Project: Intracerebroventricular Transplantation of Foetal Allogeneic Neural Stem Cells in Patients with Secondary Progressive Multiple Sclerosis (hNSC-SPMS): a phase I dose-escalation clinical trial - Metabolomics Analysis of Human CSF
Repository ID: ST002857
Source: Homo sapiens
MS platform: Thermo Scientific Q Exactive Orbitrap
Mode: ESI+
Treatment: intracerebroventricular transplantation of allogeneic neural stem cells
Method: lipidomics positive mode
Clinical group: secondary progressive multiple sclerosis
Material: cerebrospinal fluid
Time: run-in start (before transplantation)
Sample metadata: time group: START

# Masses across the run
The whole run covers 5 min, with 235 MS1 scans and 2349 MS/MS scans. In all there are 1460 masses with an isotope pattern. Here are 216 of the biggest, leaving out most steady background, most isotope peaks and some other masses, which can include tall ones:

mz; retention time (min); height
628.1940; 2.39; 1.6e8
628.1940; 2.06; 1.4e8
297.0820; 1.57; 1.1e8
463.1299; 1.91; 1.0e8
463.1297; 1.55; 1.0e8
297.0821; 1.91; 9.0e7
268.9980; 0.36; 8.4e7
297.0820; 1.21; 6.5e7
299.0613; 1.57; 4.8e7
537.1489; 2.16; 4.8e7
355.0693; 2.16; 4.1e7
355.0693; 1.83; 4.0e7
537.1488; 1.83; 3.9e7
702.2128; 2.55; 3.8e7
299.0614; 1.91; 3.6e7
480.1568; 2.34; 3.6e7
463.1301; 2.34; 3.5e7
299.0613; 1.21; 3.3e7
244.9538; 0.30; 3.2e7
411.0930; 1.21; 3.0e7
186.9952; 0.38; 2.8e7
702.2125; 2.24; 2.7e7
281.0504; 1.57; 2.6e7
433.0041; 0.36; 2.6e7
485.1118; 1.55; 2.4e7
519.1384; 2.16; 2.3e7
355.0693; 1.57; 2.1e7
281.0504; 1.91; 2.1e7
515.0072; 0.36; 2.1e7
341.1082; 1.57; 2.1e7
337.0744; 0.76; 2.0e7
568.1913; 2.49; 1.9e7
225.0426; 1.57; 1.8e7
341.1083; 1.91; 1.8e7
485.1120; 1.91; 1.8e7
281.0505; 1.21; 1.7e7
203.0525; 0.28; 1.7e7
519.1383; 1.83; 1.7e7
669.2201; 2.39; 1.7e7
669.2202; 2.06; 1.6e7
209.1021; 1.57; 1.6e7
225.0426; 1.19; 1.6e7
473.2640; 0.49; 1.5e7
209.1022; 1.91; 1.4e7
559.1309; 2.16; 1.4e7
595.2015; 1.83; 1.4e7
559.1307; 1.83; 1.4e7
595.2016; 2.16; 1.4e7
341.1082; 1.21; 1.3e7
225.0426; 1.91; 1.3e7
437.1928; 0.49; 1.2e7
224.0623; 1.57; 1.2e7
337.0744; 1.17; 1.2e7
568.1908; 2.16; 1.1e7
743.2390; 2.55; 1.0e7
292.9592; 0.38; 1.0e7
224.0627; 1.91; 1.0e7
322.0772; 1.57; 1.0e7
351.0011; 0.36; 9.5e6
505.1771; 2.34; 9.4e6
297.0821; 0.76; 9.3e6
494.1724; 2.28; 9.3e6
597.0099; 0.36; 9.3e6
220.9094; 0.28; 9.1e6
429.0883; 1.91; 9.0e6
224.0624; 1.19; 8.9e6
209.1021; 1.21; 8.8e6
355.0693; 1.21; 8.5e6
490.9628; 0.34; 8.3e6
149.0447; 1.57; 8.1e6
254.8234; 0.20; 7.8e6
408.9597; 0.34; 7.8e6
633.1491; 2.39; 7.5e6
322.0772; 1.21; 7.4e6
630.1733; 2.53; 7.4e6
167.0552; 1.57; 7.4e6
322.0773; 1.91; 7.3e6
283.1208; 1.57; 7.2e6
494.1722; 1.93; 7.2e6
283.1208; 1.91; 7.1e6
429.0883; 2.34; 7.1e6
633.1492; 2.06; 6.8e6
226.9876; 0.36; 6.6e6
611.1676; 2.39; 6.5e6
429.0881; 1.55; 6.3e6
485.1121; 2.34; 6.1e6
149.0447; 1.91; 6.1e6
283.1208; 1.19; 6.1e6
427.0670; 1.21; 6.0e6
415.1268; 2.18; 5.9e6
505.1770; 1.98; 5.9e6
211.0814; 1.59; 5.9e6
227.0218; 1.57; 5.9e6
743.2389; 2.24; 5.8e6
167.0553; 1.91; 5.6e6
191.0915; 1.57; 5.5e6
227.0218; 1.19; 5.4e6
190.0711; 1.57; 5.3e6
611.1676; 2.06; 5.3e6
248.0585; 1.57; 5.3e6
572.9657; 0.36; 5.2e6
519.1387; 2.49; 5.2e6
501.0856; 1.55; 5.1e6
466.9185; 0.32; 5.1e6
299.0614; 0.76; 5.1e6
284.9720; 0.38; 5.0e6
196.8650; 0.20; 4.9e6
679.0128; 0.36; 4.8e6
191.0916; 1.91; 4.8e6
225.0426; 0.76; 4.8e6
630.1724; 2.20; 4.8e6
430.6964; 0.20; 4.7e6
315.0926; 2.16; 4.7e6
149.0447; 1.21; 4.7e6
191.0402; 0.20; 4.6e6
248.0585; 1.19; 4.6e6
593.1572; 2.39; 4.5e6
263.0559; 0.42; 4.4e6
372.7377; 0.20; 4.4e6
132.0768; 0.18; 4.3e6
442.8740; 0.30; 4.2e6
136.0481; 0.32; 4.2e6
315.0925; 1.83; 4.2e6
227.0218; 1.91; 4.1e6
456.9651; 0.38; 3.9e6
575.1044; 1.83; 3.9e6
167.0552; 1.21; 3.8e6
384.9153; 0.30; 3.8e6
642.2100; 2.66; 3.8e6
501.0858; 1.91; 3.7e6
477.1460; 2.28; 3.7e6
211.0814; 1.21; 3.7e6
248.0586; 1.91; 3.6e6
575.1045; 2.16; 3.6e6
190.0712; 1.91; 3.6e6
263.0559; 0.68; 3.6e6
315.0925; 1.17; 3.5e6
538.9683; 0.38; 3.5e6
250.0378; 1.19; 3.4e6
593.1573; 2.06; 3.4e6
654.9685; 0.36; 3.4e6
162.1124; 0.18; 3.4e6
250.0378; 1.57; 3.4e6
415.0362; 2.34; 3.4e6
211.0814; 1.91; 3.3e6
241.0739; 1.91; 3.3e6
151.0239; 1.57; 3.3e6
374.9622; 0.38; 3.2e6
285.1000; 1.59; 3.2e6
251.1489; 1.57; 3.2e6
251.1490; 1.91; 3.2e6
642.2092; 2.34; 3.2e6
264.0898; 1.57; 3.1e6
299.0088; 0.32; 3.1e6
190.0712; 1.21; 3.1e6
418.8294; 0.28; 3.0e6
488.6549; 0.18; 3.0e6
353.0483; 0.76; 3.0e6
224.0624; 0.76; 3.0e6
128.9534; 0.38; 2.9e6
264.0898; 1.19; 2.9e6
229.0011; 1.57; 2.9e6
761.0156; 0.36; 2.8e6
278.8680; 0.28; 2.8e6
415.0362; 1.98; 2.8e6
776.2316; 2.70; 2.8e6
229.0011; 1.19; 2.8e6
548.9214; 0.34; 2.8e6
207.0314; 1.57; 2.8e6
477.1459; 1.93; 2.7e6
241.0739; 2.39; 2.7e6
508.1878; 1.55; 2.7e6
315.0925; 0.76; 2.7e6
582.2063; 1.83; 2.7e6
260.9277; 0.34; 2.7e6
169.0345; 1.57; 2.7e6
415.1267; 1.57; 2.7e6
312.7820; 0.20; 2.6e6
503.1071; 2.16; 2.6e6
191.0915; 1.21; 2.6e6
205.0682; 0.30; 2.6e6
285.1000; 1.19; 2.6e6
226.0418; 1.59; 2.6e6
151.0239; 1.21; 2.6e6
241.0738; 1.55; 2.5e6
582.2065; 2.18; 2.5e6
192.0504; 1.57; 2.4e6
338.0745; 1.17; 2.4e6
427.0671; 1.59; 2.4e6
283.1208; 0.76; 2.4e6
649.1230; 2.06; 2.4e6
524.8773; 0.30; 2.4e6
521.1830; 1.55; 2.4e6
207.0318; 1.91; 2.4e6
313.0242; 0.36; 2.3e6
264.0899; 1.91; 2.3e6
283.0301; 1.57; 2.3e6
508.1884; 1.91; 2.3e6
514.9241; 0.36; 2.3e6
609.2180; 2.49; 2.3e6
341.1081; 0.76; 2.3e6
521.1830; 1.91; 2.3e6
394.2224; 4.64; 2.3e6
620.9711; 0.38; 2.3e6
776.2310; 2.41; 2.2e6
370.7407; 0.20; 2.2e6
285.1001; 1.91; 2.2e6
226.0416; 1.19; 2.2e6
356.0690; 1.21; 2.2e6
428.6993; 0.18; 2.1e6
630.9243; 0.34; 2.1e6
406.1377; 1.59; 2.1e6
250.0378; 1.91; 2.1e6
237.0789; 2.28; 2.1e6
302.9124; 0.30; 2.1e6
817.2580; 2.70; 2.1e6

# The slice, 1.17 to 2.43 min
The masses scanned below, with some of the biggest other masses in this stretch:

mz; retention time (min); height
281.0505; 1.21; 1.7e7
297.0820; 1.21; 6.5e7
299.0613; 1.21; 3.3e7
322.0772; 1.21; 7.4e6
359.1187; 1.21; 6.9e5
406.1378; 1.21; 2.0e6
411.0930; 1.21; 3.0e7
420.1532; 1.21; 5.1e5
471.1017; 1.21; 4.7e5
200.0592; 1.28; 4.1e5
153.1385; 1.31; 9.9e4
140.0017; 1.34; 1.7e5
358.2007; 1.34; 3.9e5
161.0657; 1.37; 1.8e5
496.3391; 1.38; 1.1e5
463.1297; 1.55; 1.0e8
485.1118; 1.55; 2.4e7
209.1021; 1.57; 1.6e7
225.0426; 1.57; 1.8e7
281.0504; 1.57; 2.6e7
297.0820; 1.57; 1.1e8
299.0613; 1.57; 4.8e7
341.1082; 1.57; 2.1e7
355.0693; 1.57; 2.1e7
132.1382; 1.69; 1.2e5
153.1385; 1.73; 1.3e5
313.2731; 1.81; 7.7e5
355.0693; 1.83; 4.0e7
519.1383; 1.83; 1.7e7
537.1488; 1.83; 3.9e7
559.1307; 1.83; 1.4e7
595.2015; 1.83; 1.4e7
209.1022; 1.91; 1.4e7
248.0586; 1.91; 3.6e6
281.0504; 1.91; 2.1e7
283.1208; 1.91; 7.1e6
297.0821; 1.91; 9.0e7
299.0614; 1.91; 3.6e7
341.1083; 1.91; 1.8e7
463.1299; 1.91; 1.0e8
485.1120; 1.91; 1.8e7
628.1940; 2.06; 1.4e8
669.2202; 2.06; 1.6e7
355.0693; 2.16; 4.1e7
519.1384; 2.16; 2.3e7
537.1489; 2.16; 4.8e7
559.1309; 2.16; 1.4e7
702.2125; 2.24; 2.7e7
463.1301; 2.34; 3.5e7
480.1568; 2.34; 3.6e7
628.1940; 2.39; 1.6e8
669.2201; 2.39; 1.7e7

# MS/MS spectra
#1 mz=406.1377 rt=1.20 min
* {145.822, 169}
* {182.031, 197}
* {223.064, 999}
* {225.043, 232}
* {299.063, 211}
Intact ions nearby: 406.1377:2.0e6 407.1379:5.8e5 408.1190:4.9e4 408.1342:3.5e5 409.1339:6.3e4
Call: Reads as siloxane background ion. This scan alone may not settle the call. Confidence 0.93.

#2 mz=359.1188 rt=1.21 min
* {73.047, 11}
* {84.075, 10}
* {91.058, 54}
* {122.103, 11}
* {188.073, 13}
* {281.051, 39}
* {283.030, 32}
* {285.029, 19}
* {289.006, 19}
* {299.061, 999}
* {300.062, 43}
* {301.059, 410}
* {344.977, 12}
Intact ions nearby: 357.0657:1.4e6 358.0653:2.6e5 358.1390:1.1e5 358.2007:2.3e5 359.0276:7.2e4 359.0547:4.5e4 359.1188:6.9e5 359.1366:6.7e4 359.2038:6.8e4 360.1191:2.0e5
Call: Reads as siloxane background ion. Confidence 0.95.

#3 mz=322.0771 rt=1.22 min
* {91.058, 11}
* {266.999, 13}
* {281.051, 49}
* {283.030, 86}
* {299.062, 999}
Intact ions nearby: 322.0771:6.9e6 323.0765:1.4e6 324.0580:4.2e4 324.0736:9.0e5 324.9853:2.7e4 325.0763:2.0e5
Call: Reads as siloxane background ion. Confidence 0.95.

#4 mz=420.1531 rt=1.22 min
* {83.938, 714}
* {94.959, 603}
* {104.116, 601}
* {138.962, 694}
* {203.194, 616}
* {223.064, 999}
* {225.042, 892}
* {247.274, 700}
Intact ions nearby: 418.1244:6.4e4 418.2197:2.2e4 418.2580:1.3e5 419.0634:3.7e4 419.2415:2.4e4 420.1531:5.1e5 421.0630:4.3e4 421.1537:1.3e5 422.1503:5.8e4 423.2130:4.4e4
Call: Reads as siloxane background ion. This scan alone may not settle the call. Confidence 0.93.

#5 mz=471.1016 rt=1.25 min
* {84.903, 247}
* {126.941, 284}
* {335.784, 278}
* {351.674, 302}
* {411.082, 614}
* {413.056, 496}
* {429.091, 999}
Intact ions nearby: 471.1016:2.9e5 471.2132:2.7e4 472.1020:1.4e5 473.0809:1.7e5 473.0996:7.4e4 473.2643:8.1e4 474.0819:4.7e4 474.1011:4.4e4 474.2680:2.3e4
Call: Reads as siloxane background ion. Confidence 0.95.

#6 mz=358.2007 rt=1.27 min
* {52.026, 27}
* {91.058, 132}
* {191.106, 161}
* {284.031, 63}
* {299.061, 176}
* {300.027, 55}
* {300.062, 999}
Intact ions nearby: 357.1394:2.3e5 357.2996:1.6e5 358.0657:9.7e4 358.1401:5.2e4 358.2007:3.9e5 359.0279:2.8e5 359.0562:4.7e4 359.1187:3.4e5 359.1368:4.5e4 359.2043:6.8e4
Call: Ion formula probably C21H28NO4+. Some main peaks are unassigned, so the spectrum may be mixed.

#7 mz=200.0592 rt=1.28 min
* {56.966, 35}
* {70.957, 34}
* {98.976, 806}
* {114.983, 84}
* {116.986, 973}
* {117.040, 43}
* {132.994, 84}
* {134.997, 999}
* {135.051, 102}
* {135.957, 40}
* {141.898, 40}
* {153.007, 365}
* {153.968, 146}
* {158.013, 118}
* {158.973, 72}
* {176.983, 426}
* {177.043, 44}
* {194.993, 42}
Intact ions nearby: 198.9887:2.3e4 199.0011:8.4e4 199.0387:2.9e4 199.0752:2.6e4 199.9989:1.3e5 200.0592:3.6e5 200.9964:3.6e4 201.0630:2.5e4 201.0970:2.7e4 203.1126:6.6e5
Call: Likely calcium adduct ion: CaC8H13N2Na+. Confidence 0.68.

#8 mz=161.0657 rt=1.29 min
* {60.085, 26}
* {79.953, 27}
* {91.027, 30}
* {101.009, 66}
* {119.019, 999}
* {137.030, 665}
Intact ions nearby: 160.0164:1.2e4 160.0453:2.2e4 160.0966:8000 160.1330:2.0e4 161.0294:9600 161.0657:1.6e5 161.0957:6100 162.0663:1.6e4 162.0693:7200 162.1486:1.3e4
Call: Likely magnesium adduct ion: MgC5H13O4+. Confidence 0.81.

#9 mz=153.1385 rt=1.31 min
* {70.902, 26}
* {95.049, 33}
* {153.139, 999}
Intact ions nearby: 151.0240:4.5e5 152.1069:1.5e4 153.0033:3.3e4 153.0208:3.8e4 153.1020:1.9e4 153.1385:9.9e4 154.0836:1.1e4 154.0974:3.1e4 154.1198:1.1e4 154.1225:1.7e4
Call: The ion is C9H17N2+. This scan alone may not settle the call. The spectrum may be mixed.

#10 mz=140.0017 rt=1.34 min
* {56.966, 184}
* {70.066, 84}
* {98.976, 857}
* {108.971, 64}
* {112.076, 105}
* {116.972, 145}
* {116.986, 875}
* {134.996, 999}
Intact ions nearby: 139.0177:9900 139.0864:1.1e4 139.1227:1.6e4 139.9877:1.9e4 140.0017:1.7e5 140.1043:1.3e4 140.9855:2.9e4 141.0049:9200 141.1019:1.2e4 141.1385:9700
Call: Reads as inorganic or metal-containing ion. Confidence 0.80.

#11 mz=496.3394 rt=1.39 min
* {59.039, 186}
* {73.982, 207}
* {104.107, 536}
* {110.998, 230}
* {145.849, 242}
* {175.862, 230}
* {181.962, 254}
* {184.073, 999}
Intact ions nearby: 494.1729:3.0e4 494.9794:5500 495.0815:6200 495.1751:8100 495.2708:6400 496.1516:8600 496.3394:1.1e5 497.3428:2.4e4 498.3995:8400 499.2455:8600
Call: Fragments are those of a lysophosphatidylcholine. Mass fits LPC 16:0, C24H50NO7P, as [M+H]+. The spectrum gives chain length, not branching or attachment site.
Peak formulas, by exact mass:
  104.107 C5H14NO+
  184.073 C5H15NO4P+

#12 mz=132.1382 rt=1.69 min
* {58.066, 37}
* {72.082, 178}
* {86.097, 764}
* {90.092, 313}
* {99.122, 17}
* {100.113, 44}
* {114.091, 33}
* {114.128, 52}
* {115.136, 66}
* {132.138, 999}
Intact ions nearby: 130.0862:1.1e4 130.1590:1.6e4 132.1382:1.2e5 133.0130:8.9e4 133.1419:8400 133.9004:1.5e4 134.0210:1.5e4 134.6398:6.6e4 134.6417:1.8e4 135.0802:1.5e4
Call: The ion is C7H18NO+. Confidence 1.00. Likely class: Organonitrogen compounds.
Peak formulas, by exact mass:
  58.066 C3H8N+
  72.082 C4H10N+
  86.097 C5H12N+
  90.092 C4H12NO+
  100.113 C6H14N+
  114.128 C7H16N+
  132.138 precursor

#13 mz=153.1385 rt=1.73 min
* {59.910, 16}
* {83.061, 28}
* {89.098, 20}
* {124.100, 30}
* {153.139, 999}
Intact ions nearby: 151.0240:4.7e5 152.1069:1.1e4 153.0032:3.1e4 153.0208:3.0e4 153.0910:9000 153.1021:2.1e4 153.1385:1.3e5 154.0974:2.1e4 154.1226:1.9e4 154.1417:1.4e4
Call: The ion is C9H17N2+. Confidence 0.97.
Peak formulas, by exact mass:
  83.061 C4H7N2+
  153.139 precursor

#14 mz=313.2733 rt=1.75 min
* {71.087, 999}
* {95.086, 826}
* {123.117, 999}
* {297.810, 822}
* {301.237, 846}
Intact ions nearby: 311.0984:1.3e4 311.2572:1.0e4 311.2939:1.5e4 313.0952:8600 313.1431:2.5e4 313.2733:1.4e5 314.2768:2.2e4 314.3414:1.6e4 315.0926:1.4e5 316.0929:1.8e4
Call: The ion is C19H37O3+. Confidence 0.96.
Peak formulas, by exact mass:
  71.087 C5H11+
  95.086 C7H11+
  123.117 C9H15+

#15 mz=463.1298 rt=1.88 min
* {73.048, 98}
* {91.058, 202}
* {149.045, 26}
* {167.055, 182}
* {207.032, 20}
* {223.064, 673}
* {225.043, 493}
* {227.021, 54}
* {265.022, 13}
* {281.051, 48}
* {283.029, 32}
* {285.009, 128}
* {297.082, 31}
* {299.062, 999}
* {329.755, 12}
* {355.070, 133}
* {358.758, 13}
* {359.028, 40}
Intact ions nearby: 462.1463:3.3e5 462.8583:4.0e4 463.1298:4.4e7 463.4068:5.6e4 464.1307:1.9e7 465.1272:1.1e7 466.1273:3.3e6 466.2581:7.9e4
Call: Reads as siloxane background ion. Confidence 0.90.

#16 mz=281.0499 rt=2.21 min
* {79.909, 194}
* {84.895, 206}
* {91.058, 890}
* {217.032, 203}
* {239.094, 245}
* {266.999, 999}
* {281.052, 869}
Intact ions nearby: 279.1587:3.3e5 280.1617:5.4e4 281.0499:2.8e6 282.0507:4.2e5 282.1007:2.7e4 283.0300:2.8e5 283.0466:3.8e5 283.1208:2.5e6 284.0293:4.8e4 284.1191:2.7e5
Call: Reads as siloxane background ion. Confidence 0.95.

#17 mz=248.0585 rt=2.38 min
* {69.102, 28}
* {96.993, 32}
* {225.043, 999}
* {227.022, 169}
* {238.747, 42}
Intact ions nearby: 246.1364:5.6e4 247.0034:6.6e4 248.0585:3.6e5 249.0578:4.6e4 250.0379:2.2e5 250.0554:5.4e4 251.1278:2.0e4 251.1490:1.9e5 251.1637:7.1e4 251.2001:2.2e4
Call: Reads as siloxane background ion. This scan alone may not settle the call. Confidence 0.93.

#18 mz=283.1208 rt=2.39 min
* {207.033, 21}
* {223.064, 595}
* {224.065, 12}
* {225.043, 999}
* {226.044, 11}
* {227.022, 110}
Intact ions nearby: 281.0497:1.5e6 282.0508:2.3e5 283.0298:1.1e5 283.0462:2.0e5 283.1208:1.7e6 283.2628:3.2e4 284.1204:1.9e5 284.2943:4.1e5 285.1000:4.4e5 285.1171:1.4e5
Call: Reads as siloxane background ion. Confidence 0.95.

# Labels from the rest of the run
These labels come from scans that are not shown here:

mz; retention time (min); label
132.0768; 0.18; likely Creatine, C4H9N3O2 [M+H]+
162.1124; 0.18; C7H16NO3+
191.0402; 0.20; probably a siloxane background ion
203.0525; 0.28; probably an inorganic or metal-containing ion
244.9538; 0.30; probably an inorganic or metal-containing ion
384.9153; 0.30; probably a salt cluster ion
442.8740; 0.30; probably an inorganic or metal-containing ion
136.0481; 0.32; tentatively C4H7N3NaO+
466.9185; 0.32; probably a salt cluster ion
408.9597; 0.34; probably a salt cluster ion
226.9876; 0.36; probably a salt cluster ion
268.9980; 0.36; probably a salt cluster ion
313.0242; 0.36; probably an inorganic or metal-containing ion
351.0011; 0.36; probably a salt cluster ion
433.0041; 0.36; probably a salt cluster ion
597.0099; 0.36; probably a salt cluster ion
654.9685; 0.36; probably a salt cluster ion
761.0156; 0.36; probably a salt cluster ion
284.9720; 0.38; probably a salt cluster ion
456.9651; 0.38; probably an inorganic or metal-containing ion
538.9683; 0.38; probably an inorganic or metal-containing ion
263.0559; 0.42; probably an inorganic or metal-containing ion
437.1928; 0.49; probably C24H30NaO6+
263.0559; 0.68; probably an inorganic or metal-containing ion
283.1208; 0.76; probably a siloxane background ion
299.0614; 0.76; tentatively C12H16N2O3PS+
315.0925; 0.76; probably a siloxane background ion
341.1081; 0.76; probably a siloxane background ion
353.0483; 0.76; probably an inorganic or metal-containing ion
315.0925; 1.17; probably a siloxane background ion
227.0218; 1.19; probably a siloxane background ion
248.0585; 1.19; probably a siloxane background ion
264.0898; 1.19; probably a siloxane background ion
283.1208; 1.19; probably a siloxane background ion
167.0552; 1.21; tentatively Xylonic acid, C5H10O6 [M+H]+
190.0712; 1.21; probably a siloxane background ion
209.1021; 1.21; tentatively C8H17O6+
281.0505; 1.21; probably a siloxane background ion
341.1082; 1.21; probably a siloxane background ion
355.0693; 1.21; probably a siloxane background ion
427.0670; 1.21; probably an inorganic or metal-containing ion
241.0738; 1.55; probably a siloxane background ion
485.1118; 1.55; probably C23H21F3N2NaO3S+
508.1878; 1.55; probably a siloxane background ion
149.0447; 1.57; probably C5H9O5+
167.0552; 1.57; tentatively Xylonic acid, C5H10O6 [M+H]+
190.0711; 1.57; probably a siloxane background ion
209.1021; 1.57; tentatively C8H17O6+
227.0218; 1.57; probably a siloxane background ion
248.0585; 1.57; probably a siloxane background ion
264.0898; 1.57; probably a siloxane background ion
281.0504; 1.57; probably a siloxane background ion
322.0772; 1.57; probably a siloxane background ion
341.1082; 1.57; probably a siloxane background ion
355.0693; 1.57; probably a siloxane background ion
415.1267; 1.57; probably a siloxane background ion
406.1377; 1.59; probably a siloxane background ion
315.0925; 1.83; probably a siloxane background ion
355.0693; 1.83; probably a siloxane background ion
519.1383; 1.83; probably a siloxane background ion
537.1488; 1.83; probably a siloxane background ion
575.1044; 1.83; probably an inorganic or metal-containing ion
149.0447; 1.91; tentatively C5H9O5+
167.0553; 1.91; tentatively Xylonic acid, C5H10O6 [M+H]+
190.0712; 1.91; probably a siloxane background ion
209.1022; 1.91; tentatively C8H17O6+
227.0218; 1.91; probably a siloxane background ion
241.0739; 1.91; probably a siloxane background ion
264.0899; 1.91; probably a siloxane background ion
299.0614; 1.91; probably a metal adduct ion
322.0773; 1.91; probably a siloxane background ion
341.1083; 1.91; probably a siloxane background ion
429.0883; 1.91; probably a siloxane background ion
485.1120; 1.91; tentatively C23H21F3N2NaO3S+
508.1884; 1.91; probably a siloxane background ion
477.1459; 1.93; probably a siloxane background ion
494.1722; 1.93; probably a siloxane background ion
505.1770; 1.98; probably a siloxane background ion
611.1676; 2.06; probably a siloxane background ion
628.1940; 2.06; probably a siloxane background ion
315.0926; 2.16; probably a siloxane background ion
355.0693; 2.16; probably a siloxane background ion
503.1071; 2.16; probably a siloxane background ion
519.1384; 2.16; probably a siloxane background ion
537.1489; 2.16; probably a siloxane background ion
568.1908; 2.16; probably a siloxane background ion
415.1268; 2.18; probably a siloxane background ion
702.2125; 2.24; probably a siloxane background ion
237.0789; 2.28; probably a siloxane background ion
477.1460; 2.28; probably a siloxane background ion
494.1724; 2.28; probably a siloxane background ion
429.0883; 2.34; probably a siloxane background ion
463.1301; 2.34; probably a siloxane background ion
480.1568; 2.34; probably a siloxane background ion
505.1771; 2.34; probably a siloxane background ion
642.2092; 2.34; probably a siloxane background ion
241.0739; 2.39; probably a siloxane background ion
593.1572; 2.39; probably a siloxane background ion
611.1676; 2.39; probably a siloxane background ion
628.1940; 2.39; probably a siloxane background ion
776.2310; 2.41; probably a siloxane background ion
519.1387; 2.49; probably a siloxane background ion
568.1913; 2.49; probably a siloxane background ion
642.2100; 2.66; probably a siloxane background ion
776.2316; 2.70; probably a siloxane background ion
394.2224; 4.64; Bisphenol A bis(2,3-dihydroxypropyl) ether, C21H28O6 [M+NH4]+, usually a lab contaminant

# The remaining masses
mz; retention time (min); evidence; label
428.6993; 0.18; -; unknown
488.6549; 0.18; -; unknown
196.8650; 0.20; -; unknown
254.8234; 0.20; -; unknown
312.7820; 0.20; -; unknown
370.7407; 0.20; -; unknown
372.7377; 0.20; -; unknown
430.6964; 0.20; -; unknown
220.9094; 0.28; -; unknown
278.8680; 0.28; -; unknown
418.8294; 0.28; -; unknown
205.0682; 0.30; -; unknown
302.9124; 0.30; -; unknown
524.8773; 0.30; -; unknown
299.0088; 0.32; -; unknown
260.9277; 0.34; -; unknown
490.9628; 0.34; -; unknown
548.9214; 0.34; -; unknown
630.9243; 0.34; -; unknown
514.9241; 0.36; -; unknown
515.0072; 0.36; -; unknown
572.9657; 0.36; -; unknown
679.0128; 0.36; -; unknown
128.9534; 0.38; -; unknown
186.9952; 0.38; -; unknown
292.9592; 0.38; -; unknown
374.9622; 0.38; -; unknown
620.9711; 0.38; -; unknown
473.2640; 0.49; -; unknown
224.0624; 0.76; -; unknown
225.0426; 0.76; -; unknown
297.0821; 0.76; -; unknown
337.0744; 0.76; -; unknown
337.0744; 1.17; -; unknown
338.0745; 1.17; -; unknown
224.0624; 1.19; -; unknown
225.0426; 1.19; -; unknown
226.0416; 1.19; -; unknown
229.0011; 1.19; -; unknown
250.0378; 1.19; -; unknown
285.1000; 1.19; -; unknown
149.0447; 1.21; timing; probably [M+H-H2O]+ of the molecule that gives 167.0552 (tentatively Xylonic acid)
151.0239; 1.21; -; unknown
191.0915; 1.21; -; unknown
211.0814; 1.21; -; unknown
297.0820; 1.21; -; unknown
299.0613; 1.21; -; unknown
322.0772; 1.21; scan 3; probably a siloxane background ion
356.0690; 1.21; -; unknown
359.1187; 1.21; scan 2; probably a siloxane background ion
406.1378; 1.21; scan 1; probably a siloxane background ion
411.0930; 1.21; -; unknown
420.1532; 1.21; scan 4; probably a siloxane background ion
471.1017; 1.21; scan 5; probably a siloxane background ion
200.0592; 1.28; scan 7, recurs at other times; probably a calcium adduct ion (perhaps background, or a peak's tail)
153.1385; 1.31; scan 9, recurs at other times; probably C9H17N2+ (the spectrum may be mixed) (perhaps background, or a peak's tail)
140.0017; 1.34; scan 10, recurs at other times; probably an inorganic or metal-containing ion (perhaps background, or a peak's tail)
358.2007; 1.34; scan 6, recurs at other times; tentatively C21H28NO4+ (the spectrum may be mixed) (perhaps background, or a peak's tail)
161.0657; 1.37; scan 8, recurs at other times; probably a magnesium adduct ion (perhaps background, or a peak's tail)
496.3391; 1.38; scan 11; LPC 16:0, C24H50NO7P [M+H]+
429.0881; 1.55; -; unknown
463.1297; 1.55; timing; probably [M+H]+ of the molecule that gives 485.1118 (C23H21F3N2O3S)
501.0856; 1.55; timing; probably [M+K]+ of the molecule that gives 485.1118 (C23H21F3N2O3S)
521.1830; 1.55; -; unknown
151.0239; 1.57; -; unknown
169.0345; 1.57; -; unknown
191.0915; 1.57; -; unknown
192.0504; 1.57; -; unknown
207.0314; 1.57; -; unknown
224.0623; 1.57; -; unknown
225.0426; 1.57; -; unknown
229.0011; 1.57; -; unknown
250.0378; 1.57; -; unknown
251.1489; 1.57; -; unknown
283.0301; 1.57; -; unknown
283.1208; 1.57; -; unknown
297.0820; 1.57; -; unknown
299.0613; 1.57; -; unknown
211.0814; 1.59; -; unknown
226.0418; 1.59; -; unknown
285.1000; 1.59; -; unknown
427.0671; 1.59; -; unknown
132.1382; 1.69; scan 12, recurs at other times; C7H18NO+ (perhaps background, or a peak's tail)
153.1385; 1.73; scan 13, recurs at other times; C9H17N2+ (perhaps background, or a peak's tail)
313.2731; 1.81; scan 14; C19H37O3+
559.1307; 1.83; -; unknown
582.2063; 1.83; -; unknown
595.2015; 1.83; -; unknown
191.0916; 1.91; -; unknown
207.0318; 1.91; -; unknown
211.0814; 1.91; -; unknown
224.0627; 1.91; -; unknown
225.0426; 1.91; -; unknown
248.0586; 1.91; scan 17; probably a siloxane background ion
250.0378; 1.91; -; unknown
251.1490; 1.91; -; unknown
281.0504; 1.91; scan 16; probably a siloxane background ion
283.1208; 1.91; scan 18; probably a siloxane background ion
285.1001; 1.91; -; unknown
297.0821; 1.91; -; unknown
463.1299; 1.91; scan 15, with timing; probably [M+H]+ of the molecule that gives 485.1120 (tentatively C23H21F3N2O3S)
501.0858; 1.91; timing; probably [M+K]+ of the molecule that gives 485.1120 (tentatively C23H21F3N2O3S)
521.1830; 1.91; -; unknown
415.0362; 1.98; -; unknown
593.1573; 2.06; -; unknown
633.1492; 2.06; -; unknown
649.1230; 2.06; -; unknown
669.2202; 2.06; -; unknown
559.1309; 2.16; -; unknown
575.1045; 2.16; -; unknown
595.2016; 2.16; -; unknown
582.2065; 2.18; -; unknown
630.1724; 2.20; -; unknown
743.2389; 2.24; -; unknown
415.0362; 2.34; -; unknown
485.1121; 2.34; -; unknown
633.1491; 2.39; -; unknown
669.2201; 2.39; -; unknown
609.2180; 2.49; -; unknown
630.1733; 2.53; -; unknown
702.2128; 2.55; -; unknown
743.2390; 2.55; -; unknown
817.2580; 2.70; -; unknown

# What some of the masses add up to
- At 1.21 min, 2 masses probably come from one molecule, tentatively Xylonic acid (C5H10O6): 167.0552 [M+H]+ and 149.0447 [M+H-H2O]+.
- At 1.55 min, 3 masses probably come from one molecule, C23H21F3N2O3S: 485.1118 [M+Na]+, 463.1297 [M+H]+ and 501.0856 [M+K]+.
- At 1.91 min, 3 masses probably come from one molecule, C23H21F3N2O3S: 485.1120 [M+Na]+, 463.1299 [M+H]+ and 501.0858 [M+K]+.